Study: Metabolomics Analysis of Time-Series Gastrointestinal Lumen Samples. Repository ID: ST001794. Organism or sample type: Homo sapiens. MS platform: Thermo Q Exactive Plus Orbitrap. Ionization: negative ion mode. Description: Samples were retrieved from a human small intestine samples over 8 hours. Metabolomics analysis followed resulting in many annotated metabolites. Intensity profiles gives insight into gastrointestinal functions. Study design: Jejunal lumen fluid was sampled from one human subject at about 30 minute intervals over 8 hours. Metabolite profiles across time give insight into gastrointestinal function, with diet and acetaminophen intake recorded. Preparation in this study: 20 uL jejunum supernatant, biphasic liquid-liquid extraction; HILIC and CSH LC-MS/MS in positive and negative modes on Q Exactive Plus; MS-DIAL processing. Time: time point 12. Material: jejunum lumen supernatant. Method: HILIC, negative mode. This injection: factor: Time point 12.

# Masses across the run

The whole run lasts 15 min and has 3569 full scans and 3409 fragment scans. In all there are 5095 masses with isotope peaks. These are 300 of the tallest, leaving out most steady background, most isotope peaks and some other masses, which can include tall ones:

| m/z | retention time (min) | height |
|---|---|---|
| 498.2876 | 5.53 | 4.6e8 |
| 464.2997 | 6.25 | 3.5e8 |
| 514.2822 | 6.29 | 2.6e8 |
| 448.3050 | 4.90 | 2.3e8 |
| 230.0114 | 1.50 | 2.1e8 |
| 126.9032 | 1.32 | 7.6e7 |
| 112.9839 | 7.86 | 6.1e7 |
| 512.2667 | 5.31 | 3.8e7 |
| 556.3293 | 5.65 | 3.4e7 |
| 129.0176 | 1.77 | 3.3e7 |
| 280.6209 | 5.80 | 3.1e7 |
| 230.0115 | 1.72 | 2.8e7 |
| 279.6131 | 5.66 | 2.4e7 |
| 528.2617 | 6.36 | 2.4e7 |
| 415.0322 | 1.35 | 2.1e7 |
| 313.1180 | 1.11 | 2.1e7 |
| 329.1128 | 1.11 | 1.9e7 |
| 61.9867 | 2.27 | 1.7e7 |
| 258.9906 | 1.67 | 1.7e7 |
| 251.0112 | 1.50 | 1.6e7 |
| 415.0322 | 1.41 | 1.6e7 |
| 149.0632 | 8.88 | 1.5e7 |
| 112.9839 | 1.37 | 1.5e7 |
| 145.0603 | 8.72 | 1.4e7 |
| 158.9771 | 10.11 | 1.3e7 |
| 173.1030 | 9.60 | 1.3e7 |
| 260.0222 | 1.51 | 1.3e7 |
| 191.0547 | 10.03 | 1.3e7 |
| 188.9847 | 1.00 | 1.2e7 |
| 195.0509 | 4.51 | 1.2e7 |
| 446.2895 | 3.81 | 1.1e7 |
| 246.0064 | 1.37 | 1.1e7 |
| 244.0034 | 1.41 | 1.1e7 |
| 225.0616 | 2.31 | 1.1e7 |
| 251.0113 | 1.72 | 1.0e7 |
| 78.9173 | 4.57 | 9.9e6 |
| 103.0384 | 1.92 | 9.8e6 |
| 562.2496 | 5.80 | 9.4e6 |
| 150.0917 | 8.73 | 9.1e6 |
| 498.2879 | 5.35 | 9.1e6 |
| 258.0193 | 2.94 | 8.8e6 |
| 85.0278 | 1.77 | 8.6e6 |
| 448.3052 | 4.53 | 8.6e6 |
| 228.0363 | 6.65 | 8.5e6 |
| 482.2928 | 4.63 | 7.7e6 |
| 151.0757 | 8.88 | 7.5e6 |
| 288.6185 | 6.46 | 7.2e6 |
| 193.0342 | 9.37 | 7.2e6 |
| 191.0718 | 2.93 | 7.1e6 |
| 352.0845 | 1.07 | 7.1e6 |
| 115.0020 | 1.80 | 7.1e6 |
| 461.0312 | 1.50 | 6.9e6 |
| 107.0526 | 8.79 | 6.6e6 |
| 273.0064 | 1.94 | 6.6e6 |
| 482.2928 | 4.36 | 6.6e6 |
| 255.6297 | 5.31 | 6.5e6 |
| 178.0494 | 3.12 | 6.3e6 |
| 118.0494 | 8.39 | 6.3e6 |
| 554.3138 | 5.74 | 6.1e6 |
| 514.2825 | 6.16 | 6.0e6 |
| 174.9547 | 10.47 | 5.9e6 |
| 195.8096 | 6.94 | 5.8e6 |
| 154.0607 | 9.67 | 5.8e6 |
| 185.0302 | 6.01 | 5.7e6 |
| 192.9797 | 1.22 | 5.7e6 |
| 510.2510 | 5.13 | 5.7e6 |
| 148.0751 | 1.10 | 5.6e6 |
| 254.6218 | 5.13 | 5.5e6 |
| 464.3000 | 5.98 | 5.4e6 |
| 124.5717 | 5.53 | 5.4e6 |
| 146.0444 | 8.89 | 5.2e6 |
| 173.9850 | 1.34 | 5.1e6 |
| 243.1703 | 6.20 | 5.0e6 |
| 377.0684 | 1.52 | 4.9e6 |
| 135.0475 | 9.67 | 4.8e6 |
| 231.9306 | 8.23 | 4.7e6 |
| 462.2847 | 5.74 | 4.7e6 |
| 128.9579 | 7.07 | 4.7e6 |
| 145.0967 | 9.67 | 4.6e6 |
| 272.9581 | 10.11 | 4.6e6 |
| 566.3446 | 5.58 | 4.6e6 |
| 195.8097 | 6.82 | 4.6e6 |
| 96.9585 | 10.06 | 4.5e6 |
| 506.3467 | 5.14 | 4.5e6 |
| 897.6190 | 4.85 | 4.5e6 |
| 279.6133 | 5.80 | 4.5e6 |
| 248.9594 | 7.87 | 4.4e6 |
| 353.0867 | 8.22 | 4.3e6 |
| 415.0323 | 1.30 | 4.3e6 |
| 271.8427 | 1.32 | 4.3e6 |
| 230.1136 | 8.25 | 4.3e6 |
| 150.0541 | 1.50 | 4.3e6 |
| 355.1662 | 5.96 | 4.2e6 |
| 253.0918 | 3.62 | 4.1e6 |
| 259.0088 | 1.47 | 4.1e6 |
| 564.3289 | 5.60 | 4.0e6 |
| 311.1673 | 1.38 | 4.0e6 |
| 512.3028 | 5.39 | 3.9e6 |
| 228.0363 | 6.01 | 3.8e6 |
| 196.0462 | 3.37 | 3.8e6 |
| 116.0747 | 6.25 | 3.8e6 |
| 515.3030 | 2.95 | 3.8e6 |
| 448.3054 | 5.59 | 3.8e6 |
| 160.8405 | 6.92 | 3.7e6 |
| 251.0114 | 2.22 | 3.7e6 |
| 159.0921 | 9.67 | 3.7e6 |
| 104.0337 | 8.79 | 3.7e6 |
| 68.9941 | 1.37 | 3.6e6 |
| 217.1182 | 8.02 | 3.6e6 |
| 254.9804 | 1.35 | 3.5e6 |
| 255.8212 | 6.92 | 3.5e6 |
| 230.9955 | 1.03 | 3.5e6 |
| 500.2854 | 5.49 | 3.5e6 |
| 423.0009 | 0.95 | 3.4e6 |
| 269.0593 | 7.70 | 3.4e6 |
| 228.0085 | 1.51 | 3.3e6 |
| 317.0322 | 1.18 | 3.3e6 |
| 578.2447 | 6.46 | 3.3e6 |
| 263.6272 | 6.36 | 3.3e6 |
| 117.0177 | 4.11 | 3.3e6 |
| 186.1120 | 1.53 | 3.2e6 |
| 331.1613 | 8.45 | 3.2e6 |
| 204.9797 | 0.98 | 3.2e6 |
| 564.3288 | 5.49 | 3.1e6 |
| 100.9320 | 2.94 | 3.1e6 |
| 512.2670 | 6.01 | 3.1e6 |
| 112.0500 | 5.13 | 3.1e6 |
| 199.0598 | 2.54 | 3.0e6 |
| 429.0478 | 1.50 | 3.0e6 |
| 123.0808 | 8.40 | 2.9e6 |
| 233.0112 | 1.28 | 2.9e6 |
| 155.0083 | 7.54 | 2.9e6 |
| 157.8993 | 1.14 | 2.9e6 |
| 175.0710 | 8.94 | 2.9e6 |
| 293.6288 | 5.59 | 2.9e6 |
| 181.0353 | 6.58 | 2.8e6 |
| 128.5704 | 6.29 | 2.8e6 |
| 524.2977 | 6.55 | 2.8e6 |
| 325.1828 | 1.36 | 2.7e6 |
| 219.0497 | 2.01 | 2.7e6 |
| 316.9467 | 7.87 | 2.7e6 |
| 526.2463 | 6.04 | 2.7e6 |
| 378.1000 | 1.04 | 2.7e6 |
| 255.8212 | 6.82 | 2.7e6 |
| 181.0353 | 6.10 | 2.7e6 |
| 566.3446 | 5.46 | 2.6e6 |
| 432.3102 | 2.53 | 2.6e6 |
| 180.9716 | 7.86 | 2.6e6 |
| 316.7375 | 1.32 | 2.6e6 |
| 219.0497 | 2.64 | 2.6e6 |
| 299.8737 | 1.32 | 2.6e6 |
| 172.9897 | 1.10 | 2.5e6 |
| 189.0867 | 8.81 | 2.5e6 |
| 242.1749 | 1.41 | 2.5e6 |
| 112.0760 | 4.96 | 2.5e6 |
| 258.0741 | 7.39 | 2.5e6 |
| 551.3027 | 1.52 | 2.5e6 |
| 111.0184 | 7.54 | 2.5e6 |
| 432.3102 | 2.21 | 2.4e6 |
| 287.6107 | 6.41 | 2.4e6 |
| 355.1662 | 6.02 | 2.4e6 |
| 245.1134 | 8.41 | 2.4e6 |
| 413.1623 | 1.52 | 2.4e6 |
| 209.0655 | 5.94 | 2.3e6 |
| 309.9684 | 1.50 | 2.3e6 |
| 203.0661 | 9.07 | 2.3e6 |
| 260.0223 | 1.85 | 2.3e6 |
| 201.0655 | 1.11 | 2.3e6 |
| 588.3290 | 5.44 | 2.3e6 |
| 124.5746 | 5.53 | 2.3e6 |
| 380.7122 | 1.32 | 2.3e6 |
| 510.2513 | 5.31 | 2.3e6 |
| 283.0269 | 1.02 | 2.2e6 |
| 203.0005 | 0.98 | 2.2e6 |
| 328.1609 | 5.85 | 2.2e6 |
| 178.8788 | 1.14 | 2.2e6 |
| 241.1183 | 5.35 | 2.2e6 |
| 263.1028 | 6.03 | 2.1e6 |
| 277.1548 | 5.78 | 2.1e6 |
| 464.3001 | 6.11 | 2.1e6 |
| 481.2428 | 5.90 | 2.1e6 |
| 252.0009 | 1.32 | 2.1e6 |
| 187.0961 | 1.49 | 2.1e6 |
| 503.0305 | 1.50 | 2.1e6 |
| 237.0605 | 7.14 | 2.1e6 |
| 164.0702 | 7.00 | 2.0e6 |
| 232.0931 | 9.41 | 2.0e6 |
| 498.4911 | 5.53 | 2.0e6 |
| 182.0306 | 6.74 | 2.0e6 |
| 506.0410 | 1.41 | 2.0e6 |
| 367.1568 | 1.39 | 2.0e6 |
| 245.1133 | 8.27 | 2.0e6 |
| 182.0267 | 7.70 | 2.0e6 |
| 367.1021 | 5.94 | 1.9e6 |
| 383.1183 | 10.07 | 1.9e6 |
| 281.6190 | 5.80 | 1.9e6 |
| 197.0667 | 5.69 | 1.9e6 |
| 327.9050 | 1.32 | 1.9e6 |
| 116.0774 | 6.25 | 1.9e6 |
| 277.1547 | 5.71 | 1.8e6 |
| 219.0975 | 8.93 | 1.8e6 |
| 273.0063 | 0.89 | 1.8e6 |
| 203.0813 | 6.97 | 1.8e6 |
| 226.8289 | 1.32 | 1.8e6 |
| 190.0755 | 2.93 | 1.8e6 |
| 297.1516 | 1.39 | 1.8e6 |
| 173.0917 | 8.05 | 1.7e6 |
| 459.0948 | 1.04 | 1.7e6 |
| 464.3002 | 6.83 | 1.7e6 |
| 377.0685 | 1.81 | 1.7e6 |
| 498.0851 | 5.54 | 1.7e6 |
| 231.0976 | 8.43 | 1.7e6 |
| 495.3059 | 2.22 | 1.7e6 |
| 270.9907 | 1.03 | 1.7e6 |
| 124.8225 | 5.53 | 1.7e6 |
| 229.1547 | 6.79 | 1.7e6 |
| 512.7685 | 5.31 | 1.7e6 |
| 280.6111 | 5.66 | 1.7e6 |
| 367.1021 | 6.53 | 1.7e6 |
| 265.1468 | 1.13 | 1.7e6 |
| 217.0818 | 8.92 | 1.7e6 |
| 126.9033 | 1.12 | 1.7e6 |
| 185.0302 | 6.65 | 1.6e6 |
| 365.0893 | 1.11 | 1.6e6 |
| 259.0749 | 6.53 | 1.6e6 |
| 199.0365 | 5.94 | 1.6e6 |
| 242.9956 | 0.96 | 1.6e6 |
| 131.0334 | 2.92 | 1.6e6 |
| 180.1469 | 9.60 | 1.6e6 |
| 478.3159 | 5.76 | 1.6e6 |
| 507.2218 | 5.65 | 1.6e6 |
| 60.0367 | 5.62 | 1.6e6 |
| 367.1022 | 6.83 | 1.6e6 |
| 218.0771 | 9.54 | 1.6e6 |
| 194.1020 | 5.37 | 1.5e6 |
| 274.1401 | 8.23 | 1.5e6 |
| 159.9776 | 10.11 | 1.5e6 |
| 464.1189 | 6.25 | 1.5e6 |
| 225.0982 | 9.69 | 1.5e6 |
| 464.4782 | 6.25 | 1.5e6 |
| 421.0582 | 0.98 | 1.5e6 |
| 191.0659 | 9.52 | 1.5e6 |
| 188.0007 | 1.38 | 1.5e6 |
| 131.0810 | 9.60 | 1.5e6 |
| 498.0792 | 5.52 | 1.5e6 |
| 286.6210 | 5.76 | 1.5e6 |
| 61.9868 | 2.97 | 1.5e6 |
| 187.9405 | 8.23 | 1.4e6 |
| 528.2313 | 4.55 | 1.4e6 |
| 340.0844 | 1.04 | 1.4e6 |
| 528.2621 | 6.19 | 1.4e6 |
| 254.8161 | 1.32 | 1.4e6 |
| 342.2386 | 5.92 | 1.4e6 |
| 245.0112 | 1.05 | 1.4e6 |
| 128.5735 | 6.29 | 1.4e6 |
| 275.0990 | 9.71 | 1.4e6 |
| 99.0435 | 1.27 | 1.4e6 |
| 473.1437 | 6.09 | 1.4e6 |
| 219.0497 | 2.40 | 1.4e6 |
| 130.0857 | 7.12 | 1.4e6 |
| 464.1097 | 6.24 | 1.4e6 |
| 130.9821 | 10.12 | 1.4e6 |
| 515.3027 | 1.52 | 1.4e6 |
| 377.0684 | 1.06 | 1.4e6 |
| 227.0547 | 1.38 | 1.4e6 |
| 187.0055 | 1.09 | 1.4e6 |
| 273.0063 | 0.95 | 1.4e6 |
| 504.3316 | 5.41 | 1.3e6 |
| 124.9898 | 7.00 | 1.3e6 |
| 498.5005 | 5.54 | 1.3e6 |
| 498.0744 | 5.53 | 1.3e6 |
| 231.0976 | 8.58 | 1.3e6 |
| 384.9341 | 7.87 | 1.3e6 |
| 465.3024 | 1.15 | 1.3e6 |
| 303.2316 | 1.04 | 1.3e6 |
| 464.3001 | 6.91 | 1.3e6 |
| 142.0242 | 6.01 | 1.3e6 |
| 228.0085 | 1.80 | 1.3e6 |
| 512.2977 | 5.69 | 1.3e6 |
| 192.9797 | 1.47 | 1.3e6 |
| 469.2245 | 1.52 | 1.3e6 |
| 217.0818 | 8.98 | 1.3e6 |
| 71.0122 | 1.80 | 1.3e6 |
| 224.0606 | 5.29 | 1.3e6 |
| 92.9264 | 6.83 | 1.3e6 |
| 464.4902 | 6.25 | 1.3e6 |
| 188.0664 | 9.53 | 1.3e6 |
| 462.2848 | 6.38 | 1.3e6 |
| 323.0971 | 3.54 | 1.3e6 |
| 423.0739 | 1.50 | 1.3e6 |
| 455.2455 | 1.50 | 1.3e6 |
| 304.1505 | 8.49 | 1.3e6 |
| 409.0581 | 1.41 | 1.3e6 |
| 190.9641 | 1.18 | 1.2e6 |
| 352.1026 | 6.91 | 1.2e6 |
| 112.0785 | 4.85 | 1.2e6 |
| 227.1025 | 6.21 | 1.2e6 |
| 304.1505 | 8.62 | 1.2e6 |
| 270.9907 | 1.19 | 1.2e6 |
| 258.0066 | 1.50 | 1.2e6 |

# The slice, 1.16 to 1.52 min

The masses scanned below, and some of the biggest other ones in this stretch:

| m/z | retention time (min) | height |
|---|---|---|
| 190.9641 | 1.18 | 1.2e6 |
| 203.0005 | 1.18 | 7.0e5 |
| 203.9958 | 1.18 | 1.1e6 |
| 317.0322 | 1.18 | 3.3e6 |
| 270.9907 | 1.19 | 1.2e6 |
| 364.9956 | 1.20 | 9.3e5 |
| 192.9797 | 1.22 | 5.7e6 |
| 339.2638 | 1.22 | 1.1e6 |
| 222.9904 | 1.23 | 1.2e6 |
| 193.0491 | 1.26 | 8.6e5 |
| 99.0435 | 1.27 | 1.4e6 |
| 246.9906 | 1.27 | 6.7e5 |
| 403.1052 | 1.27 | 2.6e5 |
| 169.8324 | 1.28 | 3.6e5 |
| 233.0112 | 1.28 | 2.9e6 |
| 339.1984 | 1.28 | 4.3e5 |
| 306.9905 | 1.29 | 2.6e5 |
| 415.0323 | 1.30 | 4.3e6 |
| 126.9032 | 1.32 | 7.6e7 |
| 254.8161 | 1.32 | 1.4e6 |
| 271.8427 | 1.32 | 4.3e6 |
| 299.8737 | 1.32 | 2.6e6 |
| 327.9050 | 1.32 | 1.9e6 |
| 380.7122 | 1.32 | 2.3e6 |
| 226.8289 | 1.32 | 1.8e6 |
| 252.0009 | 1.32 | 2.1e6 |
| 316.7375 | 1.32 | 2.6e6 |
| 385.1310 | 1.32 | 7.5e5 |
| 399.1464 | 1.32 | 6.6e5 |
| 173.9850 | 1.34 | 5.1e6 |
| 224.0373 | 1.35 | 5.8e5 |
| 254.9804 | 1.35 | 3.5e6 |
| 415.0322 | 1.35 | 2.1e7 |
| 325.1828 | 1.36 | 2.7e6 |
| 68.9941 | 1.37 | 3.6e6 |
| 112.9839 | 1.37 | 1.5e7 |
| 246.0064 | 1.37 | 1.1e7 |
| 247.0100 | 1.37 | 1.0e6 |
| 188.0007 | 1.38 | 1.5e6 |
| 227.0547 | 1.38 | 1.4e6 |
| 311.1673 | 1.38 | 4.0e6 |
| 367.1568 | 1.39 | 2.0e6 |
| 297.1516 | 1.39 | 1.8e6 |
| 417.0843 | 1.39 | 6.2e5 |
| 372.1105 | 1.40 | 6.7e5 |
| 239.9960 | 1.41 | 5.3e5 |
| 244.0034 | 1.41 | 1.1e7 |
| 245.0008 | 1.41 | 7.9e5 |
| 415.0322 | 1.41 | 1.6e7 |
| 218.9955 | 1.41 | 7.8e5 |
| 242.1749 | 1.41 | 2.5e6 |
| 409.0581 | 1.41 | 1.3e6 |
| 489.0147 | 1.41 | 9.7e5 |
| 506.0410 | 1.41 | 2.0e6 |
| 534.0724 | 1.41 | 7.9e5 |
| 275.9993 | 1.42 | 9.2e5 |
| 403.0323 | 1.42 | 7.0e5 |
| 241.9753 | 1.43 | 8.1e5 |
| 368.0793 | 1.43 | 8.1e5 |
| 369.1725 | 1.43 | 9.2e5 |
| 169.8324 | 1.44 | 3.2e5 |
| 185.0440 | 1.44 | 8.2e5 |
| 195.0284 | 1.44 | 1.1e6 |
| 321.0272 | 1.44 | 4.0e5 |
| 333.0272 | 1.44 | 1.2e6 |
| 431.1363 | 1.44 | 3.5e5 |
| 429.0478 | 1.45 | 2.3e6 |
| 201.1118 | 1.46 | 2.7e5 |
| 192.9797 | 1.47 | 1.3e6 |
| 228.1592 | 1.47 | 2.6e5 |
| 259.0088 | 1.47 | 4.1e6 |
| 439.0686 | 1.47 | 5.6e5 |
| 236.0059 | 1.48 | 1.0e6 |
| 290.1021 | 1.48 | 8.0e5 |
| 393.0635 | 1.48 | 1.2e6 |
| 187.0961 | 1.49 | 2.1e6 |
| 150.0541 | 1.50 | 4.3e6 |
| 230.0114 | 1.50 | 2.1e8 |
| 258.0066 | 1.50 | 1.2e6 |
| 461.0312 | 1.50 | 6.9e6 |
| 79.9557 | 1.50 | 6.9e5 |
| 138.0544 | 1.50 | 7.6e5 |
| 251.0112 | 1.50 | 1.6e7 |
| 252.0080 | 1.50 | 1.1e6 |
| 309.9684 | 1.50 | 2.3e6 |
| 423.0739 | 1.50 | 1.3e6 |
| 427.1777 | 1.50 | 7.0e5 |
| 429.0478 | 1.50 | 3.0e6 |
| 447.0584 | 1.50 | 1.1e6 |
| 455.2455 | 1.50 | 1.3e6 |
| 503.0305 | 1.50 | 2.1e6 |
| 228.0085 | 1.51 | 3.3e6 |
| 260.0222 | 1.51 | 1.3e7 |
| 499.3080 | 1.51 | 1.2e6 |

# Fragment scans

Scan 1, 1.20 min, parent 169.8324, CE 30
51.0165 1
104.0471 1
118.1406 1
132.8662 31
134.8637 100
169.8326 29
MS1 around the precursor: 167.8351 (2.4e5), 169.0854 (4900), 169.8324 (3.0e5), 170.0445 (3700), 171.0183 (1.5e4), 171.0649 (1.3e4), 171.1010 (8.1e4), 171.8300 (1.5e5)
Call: Likely inorganic or metal-containing ion. Confidence 0.65.

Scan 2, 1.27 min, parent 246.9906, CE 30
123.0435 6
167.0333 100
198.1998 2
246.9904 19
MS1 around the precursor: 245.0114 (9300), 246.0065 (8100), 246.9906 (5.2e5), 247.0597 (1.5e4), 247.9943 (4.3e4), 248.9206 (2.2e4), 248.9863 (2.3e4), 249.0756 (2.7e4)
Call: C8H7O7S-; most likely C8H8O7S as [M-H]-. No structure assigned. Confidence 0.99.
Structure candidates for C8H8O7S [M-H]-, most likely first: 2-[4-hydroxy-3-(sulfooxy)phenyl]acetic acid, O=C(O)Cc1ccc(O)c(OS(=O)(=O)O)c1: 12%; vanillic acid sulfateacid lactone, COc1cc(C(=O)O)ccc1OS(=O)(=O)O: 7%; 4-methoxy-3-(sulfooxy)benzoic acid, COc1ccc(C(=O)O)cc1OS(=O)(=O)O: 5%; none of these: 76%
Annotated peaks: 123.0435 C7H7O2-; 167.0333 C8H7O4- loss of SO3; 246.9904 C8H7O7S- precursor

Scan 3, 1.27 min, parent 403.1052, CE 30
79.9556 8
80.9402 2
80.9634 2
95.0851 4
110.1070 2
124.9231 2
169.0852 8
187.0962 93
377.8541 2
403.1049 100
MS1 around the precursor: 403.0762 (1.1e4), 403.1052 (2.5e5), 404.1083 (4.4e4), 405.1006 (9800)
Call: Formula candidates: C17H23O9S- 0.88. If right, neutral C17H24O9S, [M-H]-. Under C17H23O9S-: fragment formulas: 187.0962 C9H15O4-, 169.0852 C9H13O3-, 95.0851 C7H11-.

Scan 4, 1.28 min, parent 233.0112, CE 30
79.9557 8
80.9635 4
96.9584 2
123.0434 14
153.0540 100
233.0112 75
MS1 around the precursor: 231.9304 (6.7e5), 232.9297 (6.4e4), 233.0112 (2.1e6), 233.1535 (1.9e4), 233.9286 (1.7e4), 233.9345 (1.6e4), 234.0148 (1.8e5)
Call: C8H9O6S-; most likely C8H10O6S as [M-H]-. No structure assigned. Confidence 0.99. Likely class: Organic sulfuric acids and derivatives.
Structure candidates for C8H10O6S [M-H]-, most likely first: Hydroxy Tyrosol 4-Sulfate, O=S(=O)(O)Oc1ccc(CCO)cc1O: 9%; Hydroxytyrosol 3'-sulfate, O=S(=O)(O)Oc1cc(CCO)ccc1O: 6%; none of these: 85%
Annotated peaks: 123.0434 C7H7O2-; 153.0540 C8H9O3- loss of SO3; 233.0112 C8H9O6S- precursor

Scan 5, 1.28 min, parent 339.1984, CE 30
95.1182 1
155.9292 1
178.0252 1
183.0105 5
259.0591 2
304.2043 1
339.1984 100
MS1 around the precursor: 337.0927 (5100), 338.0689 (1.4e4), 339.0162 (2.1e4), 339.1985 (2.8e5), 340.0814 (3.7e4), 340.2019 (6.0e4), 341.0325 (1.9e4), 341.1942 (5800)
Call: C19H31O3S-; most likely C19H32O3S as [M-H]-. No structure assigned. This scan alone may not settle the call. Confidence 0.83.
Structure candidates for C19H32O3S [M-H]-, most likely first: 4-tridecylbenzenesulfonic acid, CCCCCCCCCCCCCc1ccc(S(=O)(=O)O)cc1: 34%; 4-tridecan-3-ylbenzenesulfonic acid, CCCCCCCCCCC(CC)c1ccc(S(=O)(=O)O)cc1: 3%; none of these: 63%
Annotated peaks: 183.0105 C8H7O3S-; 339.1984 C19H31O3S- precursor

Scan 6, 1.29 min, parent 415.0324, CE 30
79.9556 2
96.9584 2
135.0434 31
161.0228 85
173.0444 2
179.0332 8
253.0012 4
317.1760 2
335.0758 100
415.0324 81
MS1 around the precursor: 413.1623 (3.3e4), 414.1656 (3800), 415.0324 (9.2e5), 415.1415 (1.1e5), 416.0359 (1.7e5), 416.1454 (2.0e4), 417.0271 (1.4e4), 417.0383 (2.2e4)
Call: Tentative composition C16H15O11S-. Confidence 0.58.
Structure candidates for C16H16O11S [M-H]-, most likely first: O=C(C=Cc1ccc(O)c(O)c1)OC1CC(C(=O)O)=CC(O)C1OS(=O)(=O)O: 27%; none of these: 73%
Annotated peaks: 135.0434 C8H7O2-; 161.0228 C9H5O3-; 179.0332 C9H7O4-; 415.0324 C16H15O11S- precursor

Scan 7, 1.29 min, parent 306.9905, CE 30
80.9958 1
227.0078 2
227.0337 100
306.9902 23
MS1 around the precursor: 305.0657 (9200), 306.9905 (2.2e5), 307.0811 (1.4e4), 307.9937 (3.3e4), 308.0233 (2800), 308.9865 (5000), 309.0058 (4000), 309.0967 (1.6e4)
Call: C13H7O7S-; most likely C13H8O7S as [M-H]-. No structure assigned. Confidence 0.72.
Structure candidates for C13H8O7S [M-H]-, most likely first: Urolithin a 3-sulfate, O=c1oc2cc(OS(=O)(=O)O)ccc2c2ccc(O)cc12: 12%; none of these: 88%
Annotated peaks: 227.0337 C13H7O4- loss of SO3; 306.9902 C13H7O7S- precursor

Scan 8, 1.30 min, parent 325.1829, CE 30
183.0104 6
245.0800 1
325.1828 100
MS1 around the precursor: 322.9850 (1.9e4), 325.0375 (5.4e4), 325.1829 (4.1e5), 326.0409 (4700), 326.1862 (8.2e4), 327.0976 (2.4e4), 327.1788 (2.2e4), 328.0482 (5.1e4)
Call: C18H29O3S-; most likely C18H30O3S as [M-H]-. No structure assigned. Confidence 0.84. Likely class: Benzene and substituted derivatives. This scan alone may not settle the call.
Annotated peaks: 183.0104 C8H7O3S-; 325.1828 C18H29O3S- precursor

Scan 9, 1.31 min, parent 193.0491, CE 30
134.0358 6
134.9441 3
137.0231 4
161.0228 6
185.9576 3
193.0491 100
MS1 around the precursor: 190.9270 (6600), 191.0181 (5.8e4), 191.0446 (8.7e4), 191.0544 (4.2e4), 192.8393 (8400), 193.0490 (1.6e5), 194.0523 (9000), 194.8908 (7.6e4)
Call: Tentatively Methyl caffeate, COC(=O)C=Cc1ccc(O)c(O)c1 or a related isomer (C10H10O4, [M-H]-). Confidence 0.52.
Structure candidates for C10H10O4 [M-H]-, most likely first: Methyl caffeate, COC(=O)C=Cc1ccc(O)c(O)c1: 41%; none of these: 59%
Annotated peaks: 134.0358 C8H6O2-•; 137.0231 C7H5O3- loss of C3H4O; 161.0228 C9H5O3- loss of CH4O; 193.0491 C10H9O4- precursor

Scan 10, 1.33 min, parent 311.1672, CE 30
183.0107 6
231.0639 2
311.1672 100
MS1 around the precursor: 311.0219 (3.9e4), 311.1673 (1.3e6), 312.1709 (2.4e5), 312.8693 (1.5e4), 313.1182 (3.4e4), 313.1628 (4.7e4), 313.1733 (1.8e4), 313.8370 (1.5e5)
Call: C17H27O3S-; most likely C17H28O3S as [M-H]-. No structure assigned. Confidence 0.93. Likely class: Benzene and substituted derivatives. This scan alone may not settle the call.
Structure candidates for C17H28O3S [M-H]-, most likely first: 4-undecan-2-ylbenzenesulfonic acid, CCCCCCCCCC(C)c1ccc(S(=O)(=O)O)cc1: 17%; none of these: 83%
Annotated peaks: 183.0107 C8H7O3S-; 311.1672 C17H27O3S- precursor

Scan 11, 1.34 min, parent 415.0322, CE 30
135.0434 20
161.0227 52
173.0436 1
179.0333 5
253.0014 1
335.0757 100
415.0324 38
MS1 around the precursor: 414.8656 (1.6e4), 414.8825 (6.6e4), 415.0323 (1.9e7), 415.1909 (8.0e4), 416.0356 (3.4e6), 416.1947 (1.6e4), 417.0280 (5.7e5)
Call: Tentative composition C16H15O11S-.

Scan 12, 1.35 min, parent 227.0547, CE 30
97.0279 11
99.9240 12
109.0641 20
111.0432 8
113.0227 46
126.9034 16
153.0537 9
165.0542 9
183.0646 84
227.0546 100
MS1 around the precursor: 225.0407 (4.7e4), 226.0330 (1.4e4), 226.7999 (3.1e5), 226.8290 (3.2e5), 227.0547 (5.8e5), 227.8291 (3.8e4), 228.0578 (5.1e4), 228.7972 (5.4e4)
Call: The ion is C10H11O6-. Confidence 0.98.
Annotated peaks: 97.0279 C5H5O2-; 109.0641 C7H9O-; 111.0432 C6H7O2-; 113.0227 C5H5O3-; 153.0537 C8H9O3- loss of C2H2O3; 165.0542 C9H9O3- loss of CH2O3; 183.0646 C9H11O4- loss of CO2; 227.0546 C10H11O6- precursor

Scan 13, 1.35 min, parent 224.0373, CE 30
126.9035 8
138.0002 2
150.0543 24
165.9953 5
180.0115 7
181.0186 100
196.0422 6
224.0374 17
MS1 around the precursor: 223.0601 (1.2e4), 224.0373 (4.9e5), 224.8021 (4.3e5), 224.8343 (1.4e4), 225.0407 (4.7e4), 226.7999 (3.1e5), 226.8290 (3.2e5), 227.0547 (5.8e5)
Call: Ion C10H10NO3S-; neutral C10H11NO3S, RDBE 6; structure open.
Annotated peaks: 150.0543 C8H8NO2- loss of C2H2OS; 165.9953 C7H4NO2S- loss of C3H6O; 180.0115 C8H6NO2S- loss of C2H4O; 181.0186 C8H7NO2S-•; 196.0422 C9H10NO2S- loss of CO; 224.0374 C10H10NO3S- precursor

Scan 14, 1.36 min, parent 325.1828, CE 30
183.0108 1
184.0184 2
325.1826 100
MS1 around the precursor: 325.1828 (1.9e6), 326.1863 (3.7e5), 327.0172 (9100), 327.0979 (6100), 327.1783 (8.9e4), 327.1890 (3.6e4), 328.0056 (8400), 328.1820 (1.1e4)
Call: Tentatively 4-dodecan-2-ylbenzenesulfonic acid, CCCCCCCCCCC(C)c1ccc(S(=O)(=O)O)cc1 or a related isomer (C18H30O3S, [M-H]-). Confidence 0.52. Likely class: Benzene and substituted derivatives.
Structure candidates for C18H30O3S [M-H]-, most likely first: 4-dodecan-2-ylbenzenesulfonic acid, CCCCCCCCCCC(C)c1ccc(S(=O)(=O)O)cc1: 38%; 4-dodecan-3-ylbenzenesulfonic acid, CCCCCCCCCC(CC)c1ccc(S(=O)(=O)O)cc1: 10%; none of these: 52%
Annotated peaks: 183.0108 C8H7O3S-; 184.0184 C8H8O3S-•; 325.1826 C18H29O3S- precursor

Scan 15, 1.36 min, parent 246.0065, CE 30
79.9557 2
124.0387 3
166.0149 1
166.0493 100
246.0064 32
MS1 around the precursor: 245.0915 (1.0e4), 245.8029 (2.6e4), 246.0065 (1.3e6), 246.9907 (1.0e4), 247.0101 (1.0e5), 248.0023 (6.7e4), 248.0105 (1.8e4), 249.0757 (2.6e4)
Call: C8H8NO6S-; most likely C8H9NO6S as [M-H]-. No structure assigned. Confidence 1.00. Likely class: Organic sulfuric acids and derivatives.
Annotated peaks: 166.0493 C8H8NO3- loss of SO3; 246.0064 C8H8NO6S- precursor

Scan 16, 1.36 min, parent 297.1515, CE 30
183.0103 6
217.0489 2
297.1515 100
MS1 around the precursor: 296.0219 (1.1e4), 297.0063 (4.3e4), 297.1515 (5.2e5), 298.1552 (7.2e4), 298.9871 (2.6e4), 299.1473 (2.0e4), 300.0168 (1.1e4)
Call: C16H25O3S-; most likely C16H26O3S as [M-H]-. No structure assigned. Confidence 0.93. Likely class: Benzene and substituted derivatives. This scan alone may not settle the call.
Structure candidates for C16H26O3S [M-H]-, most likely first: 4-decan-3-ylbenzenesulfonic acid, CCCCCCCC(CC)c1ccc(S(=O)(=O)O)cc1: 17%; 4-decan-2-ylbenzenesulfonic acid, CCCCCCCCC(C)c1ccc(S(=O)(=O)O)cc1: 6%; 4-decylbenzenesulfonic acid, CCCCCCCCCCc1ccc(S(=O)(=O)O)cc1: 4%; 4-decan-5-ylbenzenesulfonic acid, CCCCCC(CCCC)c1ccc(S(=O)(=O)O)cc1: 4%; C10-LAS, CCCCCCC(CCC)c1ccc(S(=O)(=O)O)cc1: 3%; none of these: 66%
Annotated peaks: 183.0103 C8H7O3S-; 297.1515 C16H25O3S- precursor

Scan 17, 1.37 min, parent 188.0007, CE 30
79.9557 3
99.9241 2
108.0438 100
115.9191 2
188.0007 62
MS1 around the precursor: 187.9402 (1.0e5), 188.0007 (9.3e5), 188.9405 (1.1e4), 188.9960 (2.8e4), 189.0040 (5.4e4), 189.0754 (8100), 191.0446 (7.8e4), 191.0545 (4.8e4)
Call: C6H6NO4S-; most likely C6H7NO4S as [M-H]-. No structure assigned. Confidence 1.00.
Structure candidates for C6H7NO4S [M-H]-, most likely first: (3-aminophenyl) hydrogen sulfate, Nc1cccc(OS(=O)(=O)O)c1: 6%; Cc1ccc(OS(=O)(=O)O)cn1 (in silico): 4%; 4-aminophenyl hydrogen sulfate, Nc1ccc(OS(=O)(=O)O)cc1: 4%; none of these: 86%
Annotated peaks: 108.0438 C6H6NO- loss of SO3; 188.0007 C6H6NO4S- precursor

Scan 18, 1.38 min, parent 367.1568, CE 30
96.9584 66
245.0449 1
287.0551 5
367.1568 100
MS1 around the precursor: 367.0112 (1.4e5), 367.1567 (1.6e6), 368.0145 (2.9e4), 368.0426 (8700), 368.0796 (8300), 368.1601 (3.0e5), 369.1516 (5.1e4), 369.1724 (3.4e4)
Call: Tentatively dehydroepiandrosterone sulfate, CC12CCC3C(CC=C4CC(OS(=O)(=O)O)CCC43C)C1CCC2=O (C19H28O5S, [M-H]-). Confidence 0.58. Likely class: Steroids and steroid derivatives.
Structure candidates for C19H28O5S [M-H]-, most likely first: dehydroepiandrosterone sulfate, CC12CCC3C(CC=C4CC(OS(=O)(=O)O)CCC43C)C1CCC2=O: 58%; CC1CC2C(CC=C3CC(OS(=O)(=O)O)CCC32C)C2CCC(=O)C12: 7%; CC12CCCCC1=CCC1C2CCC2(COS(=O)(=O)O)C(=O)CCC12: 4%; none of these: 31%
Annotated peaks: 96.9584 HO4S-; 367.1568 C19H27O5S- precursor

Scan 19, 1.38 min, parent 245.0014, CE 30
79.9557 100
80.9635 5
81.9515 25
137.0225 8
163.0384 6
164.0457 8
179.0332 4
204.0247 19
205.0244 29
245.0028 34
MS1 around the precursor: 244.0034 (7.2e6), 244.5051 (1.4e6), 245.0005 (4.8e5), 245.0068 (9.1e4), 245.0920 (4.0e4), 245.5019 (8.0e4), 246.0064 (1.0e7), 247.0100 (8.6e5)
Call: Likely multiply charged ion. Another ion of the same compound would help confirm this. Confidence 0.90. The spectrum may be mixed.

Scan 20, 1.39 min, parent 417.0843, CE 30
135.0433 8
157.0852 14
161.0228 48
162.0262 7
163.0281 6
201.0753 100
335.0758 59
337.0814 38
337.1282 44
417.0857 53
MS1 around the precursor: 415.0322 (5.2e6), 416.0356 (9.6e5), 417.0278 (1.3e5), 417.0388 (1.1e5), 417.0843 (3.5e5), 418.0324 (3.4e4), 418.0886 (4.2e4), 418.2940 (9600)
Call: Formula candidates: C19H18N2O7P- 0.08.

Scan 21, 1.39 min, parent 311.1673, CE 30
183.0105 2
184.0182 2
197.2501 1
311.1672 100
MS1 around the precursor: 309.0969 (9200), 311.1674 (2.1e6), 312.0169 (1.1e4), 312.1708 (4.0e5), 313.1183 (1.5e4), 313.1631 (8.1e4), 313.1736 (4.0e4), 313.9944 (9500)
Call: Tentative composition C17H27O3S-. Confidence 0.85. Likely class: Benzene and substituted derivatives.
Structure candidates for C17H28O3S [M-H]-, most likely first: 4-undecan-2-ylbenzenesulfonic acid, CCCCCCCCCC(C)c1ccc(S(=O)(=O)O)cc1: 28%; 4-undecylbenzenesulfonic acid, CCCCCCCCCCCc1ccc(S(=O)(=O)O)cc1: 9%; 4-(7-methyldecan-2-yl)benzenesulfonic acid, CCCC(C)CCCCC(C)c1ccc(S(=O)(=O)O)cc1: 3%; none of these: 60%
Annotated peaks: 183.0105 C8H7O3S-; 184.0182 C8H8O3S-•; 311.1672 C17H27O3S- precursor

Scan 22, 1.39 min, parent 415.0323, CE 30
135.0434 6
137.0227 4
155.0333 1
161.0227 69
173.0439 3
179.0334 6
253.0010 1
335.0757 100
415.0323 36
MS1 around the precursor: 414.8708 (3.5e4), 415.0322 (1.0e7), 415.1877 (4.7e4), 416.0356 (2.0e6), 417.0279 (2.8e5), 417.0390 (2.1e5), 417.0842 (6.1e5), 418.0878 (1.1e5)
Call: Tentative composition C16H15O11S-.

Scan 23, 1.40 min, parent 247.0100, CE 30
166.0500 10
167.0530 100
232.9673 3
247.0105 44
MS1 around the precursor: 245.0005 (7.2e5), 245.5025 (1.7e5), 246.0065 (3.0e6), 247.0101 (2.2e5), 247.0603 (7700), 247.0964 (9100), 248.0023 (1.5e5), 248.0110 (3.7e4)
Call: The ion is C8H8NO6S-. The selected precursor is its M+1 isotope peak.

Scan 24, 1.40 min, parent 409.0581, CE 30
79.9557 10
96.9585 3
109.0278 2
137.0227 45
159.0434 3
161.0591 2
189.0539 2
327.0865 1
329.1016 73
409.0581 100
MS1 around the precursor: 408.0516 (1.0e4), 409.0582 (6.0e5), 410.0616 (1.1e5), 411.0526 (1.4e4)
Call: C18H17O9S-; most likely C18H18O9S as [M-H]-. No structure assigned.

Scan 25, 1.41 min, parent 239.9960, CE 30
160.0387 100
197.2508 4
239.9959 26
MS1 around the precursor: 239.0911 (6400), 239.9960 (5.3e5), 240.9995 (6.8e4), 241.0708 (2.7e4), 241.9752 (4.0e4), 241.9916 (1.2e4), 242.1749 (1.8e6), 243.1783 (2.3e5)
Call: C9H6NO5S-; most likely C9H7NO5S as [M-H]-. No structure assigned. Confidence 0.88.
Annotated peaks: 160.0387 C9H6NO2- loss of SO3; 239.9959 C9H6NO5S- precursor

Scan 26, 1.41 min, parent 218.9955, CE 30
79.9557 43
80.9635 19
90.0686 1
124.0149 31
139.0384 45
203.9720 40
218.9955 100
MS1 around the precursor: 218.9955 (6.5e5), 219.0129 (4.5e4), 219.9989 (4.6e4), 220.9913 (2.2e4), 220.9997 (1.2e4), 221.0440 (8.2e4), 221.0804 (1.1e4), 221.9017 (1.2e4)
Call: C7H7O6S-; most likely C7H8O6S as [M-H]-. No structure assigned. Confidence 1.00. Likely class: Organic sulfuric acids and derivatives.
Structure candidates for C7H8O6S [M-H]-, most likely first: COc1cc(OS(=O)(=O)O)ccc1O (in silico): 13%; (4-hydroxy-2-methoxyphenyl) hydrogen sulfate, COc1cc(O)ccc1OS(=O)(=O)O: 9%; 2-methylpyrogallol sulfate, COc1c(O)cccc1OS(=O)(=O)O: 6%; none of these: 72%
Annotated peaks: 80.9635 HO3S-; 124.0149 C6H4O3-•; 139.0384 C7H7O3- loss of SO3; 203.9720 C6H4O6S-•; 218.9955 C7H7O6S- precursor

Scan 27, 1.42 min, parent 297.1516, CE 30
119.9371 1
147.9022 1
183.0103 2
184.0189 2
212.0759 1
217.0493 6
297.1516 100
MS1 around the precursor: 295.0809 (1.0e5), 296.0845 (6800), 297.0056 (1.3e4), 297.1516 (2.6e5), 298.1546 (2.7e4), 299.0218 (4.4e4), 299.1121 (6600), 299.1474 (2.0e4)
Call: Tentative composition C16H25O3S-. This scan alone may not settle the call.

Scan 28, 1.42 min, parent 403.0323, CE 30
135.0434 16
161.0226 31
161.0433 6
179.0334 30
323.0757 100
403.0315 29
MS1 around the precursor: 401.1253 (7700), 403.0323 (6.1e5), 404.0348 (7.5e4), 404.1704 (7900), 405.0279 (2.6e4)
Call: Tentative composition C15H15O11S-.

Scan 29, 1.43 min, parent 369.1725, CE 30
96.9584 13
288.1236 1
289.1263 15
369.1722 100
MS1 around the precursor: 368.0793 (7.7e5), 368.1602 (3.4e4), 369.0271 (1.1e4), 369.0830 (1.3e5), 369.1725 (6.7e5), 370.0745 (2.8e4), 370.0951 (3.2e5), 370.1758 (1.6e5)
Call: Tentative composition C19H29O5S-.

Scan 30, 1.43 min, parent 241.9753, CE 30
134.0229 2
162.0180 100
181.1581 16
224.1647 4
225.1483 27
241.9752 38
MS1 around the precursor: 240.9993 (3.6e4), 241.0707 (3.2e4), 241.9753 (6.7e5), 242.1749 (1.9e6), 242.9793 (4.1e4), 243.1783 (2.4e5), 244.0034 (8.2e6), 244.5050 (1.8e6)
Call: Tentative composition C8H4NO6S-. Confidence 0.84. The spectrum may be mixed.
Structure candidates for C8H5NO6S [M-H]-, most likely first: (2,3-dioxo-1H-indol-5-yl) hydrogen sulfate, O=C1Nc2ccc(OS(=O)(=O)O)cc2C1=O: 16%; (1,3-dioxoisoindol-2-yl) hydrogen sulfate, O=C1c2ccccc2C(=O)N1OS(=O)(=O)O: 6%; O=C1NC(=O)c2cc(OS(=O)(=O)O)ccc21 (in silico): 3%; none of these: 75%

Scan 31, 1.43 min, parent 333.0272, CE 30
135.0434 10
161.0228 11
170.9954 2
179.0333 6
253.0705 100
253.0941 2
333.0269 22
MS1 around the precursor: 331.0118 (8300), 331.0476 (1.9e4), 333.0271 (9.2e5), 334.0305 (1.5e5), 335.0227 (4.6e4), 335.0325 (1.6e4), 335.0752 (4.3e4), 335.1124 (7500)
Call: The ion is C12H13O9S-. This scan alone may not settle the call.

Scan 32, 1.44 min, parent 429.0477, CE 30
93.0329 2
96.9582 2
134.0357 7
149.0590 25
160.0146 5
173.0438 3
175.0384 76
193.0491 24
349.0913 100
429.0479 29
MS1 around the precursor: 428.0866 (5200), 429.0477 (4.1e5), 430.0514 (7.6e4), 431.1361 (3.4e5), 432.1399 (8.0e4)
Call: C17H17O11S-; most likely C17H18O11S as [M-H]-. No structure assigned. Confidence 0.98. Likely class: Cinnamic acids and derivatives.
Structure candidates for C17H18O11S [M-H]-, most likely first: COc1cc(C=CC(=O)OC2CC3(O)CC(OC3=O)C2O)ccc1OS(=O)(=O)O (in silico): 13%; COc1cc(C=CC(=O)OC2C(O)CC3(O)CC2OC3=O)ccc1OS(=O)(=O)O (in silico): 4%; COc1cc(C=CC(=O)OC2CC(C(=O)O)=CC(O)C2OS(=O)(=O)O)ccc1O (in silico): 3%; none of these: 80%
Annotated peaks: 149.0590 C9H9O2-; 175.0384 C10H7O3-; 193.0491 C10H9O4-; 429.0479 C17H17O11S- precursor

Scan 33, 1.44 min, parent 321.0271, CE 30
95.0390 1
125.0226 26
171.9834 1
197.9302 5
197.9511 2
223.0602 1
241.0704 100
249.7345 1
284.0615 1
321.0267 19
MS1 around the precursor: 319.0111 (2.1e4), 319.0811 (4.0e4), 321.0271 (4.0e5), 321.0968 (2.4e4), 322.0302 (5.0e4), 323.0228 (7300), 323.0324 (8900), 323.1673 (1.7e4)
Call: Tentative composition C11H13O9S-. Confidence 0.67.
Annotated peaks: 125.0226 C6H5O3-; 241.0704 C11H13O6- loss of SO3; 321.0267 C11H13O9S- precursor

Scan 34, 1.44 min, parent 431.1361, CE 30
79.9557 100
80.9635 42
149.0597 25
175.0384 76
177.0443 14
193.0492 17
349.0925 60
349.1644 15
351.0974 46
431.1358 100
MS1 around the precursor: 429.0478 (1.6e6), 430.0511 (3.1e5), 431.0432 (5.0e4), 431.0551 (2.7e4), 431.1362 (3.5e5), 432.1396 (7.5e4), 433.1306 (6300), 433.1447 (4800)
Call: C19H27O9S-; most likely C18H26O7S as [M+HCOO]-. No structure assigned. Another ion of the same compound would help confirm this. Confidence 0.83.
Annotated peaks: 80.9635 HO3S-; 149.0597 C9H9O2-; 175.0384 C10H7O3-; 193.0492 C10H9O4-; 349.0925 C14H21O8S- loss of C5H6O; 431.1358 C19H27O9S- precursor

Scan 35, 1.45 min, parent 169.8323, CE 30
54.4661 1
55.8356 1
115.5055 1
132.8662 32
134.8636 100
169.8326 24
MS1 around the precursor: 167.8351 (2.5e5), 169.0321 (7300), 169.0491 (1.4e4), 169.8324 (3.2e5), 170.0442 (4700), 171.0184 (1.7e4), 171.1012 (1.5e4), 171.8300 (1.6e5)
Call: Likely inorganic or metal-containing ion. This scan alone may not settle the call. Confidence 0.76.

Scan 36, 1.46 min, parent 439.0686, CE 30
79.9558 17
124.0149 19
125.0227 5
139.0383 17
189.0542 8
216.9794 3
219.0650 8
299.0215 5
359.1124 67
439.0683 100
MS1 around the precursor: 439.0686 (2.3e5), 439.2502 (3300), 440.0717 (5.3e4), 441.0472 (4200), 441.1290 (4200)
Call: C19H19O10S-; most likely C18H18O8S as [M+HCOO]-. No structure assigned. Another ion of the same compound would help confirm this. Confidence 0.91.
Annotated peaks: 124.0149 C6H4O3-•; 125.0227 C6H5O3-; 139.0383 C7H7O3-; 189.0542 C11H9O3-; 216.9794 C7H5O6S-; 219.0650 C12H11O4-; 299.0215 C12H11O7S-; 439.0683 C19H19O10S- precursor

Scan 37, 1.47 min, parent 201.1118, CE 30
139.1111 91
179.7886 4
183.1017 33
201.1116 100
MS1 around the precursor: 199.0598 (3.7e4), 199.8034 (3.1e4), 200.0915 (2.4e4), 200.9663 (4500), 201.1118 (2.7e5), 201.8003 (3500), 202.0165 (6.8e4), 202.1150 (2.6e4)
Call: C10H17O4-; most likely C10H18O4 as [M-H]-. No structure assigned. Confidence 0.77.
Structure candidates for C10H18O4 [M-H]-, most likely first: Sebacic acid, O=C(O)CCCCCCCCC(=O)O: 41%; 9-hydroxy-10-oxodecanoic acid, O=CC(O)CCCCCCCC(=O)O: 4%; none of these: 55%
Annotated peaks: 139.1111 C9H15O- loss of CH2O3; 183.1017 C10H15O3- loss of H2O; 201.1116 C10H17O4- precursor

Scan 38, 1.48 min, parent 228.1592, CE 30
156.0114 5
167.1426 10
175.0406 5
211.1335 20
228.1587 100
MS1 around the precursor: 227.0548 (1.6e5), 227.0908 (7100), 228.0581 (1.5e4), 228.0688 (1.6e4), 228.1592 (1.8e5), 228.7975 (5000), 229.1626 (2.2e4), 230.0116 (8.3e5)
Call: Tentative composition C12H22NO3-.

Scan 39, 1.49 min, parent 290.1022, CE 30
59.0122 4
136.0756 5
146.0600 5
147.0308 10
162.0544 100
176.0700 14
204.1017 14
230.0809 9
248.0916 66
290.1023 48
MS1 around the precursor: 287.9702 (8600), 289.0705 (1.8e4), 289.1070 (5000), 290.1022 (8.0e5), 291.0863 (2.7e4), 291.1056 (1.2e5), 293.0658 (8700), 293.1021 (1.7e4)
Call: C15H16NO5-; most likely C15H17NO5 as [M-H]-. No structure assigned. Confidence 0.90.
Annotated peaks: 136.0756 C8H10NO-; 146.0600 C9H8NO-; 162.0544 C9H8NO2-; 176.0700 C10H10NO2-; 204.1017 C12H14NO2- loss of C3H2O3; 230.0809 C13H12NO3- loss of C2H4O2; 290.1023 C15H16NO5- precursor

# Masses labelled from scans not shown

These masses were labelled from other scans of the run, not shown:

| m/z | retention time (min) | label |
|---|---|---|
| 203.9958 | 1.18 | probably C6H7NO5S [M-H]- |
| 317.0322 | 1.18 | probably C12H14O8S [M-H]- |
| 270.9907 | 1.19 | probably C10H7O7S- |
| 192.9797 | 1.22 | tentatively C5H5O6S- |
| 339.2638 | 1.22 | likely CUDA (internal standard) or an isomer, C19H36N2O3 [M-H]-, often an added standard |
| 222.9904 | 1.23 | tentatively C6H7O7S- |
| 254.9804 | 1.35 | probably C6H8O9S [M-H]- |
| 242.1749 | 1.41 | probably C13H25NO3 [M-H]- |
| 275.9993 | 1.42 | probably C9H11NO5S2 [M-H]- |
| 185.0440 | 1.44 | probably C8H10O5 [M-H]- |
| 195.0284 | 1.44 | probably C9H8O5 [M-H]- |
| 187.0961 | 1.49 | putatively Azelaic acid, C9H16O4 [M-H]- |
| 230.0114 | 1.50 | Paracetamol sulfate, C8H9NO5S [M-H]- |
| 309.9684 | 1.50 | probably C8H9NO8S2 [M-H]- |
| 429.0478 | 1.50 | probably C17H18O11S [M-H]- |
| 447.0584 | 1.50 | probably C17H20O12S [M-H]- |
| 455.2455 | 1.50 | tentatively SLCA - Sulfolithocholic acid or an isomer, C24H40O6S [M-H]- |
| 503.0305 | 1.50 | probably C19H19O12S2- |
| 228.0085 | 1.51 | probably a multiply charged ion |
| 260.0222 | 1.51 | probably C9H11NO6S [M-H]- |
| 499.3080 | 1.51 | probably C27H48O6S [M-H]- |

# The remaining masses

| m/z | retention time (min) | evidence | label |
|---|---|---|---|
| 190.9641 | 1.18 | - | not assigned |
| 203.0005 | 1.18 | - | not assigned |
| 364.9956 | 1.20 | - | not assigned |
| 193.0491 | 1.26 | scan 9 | tentatively Methyl caffeate or an isomer, C10H10O4 [M-H]- |
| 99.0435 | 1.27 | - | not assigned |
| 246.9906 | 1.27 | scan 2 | probably C8H8O7S [M-H]- |
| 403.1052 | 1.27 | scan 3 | not assigned |
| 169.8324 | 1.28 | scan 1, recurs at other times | probably an inorganic or metal-containing ion (perhaps background, or a peak's tail) |
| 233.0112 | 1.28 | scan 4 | probably C8H10O6S [M-H]- |
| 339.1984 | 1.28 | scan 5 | probably C19H32O3S [M-H]- |
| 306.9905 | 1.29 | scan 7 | probably C13H8O7S [M-H]- |
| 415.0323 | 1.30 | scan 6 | tentatively C16H15O11S- |
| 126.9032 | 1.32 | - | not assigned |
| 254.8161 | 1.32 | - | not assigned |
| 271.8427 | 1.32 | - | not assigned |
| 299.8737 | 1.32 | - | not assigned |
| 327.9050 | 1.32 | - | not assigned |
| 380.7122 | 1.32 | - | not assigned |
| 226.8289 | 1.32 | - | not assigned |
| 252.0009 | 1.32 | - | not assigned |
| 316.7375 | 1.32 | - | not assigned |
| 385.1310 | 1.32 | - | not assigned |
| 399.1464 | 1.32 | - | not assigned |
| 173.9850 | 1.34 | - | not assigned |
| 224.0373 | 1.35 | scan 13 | C10H10NO3S- |
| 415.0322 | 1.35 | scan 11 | tentatively C16H15O11S- |
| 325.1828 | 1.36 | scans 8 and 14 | tentatively 4-dodecan-2-ylbenzenesulfonic acid or an isomer, C18H30O3S [M-H]-, usually a lab contaminant |
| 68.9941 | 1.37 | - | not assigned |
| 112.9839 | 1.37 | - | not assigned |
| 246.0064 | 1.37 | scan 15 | probably C8H9NO6S [M-H]- |
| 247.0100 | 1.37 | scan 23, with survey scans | probably an isotope peak of 246.0064 |
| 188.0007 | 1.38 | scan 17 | probably C6H7NO4S [M-H]- |
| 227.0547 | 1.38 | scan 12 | C10H11O6- |
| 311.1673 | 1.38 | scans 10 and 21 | probably C17H28O3S [M-H]- |
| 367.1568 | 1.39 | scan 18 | tentatively dehydroepiandrosterone sulfate, C19H28O5S [M-H]- |
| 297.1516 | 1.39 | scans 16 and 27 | probably C16H26O3S [M-H]- |
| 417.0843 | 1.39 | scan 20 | not assigned |
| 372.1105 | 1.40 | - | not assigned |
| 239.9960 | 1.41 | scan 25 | probably C9H7NO5S [M-H]- |
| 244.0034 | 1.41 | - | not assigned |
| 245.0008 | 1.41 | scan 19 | probably a multiply charged ion |
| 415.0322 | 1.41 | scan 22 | tentatively C16H15O11S- |
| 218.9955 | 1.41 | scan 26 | probably C7H8O6S [M-H]- |
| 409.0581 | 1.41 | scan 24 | probably C18H18O9S [M-H]- |
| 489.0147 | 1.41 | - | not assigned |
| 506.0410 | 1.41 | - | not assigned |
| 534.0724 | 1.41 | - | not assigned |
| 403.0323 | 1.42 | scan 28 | tentatively C15H15O11S- |
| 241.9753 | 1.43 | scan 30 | tentatively C8H4NO6S- (the spectrum may be mixed) |
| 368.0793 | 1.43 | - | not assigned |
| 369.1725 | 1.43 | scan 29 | tentatively C19H29O5S- |
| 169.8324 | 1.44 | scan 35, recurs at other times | probably an inorganic or metal-containing ion (perhaps background, or a peak's tail) |
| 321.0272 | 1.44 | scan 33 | tentatively C11H13O9S- |
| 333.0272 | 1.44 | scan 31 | probably C12H13O9S- |
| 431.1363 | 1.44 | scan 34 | probably C18H26O7S [M+HCOO]- |
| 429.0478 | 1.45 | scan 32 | probably C17H18O11S [M-H]- |
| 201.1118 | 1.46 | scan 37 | probably C10H18O4 [M-H]- |
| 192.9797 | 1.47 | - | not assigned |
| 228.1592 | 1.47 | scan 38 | tentatively C12H22NO3- |
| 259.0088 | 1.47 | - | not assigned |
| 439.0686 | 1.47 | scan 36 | probably C18H18O8S [M+HCOO]- |
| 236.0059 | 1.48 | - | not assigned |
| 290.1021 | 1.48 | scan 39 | probably C15H17NO5 [M-H]- |
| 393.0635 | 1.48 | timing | probably [M-H]- of the molecule that gives 439.0686 (C18H18O8S) |
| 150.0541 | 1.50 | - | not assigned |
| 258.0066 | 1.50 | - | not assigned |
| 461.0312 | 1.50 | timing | probably [2M-H]- of the molecule that gives 230.0114 (Paracetamol sulfate) |
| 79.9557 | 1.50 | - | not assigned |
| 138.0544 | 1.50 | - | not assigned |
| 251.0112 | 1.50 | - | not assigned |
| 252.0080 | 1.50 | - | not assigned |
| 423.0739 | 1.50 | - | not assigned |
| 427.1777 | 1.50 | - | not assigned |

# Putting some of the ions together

- At 1.47 min, 2 masses probably come from one molecule, C18H18O8S: 439.0686 [M+HCOO]- and 393.0635 [M-H]-.
- At 1.50 min, 2 masses probably come from one molecule, Paracetamol sulfate (C8H9NO5S): 230.0114 [M-H]- and 461.0312 [2M-H]-.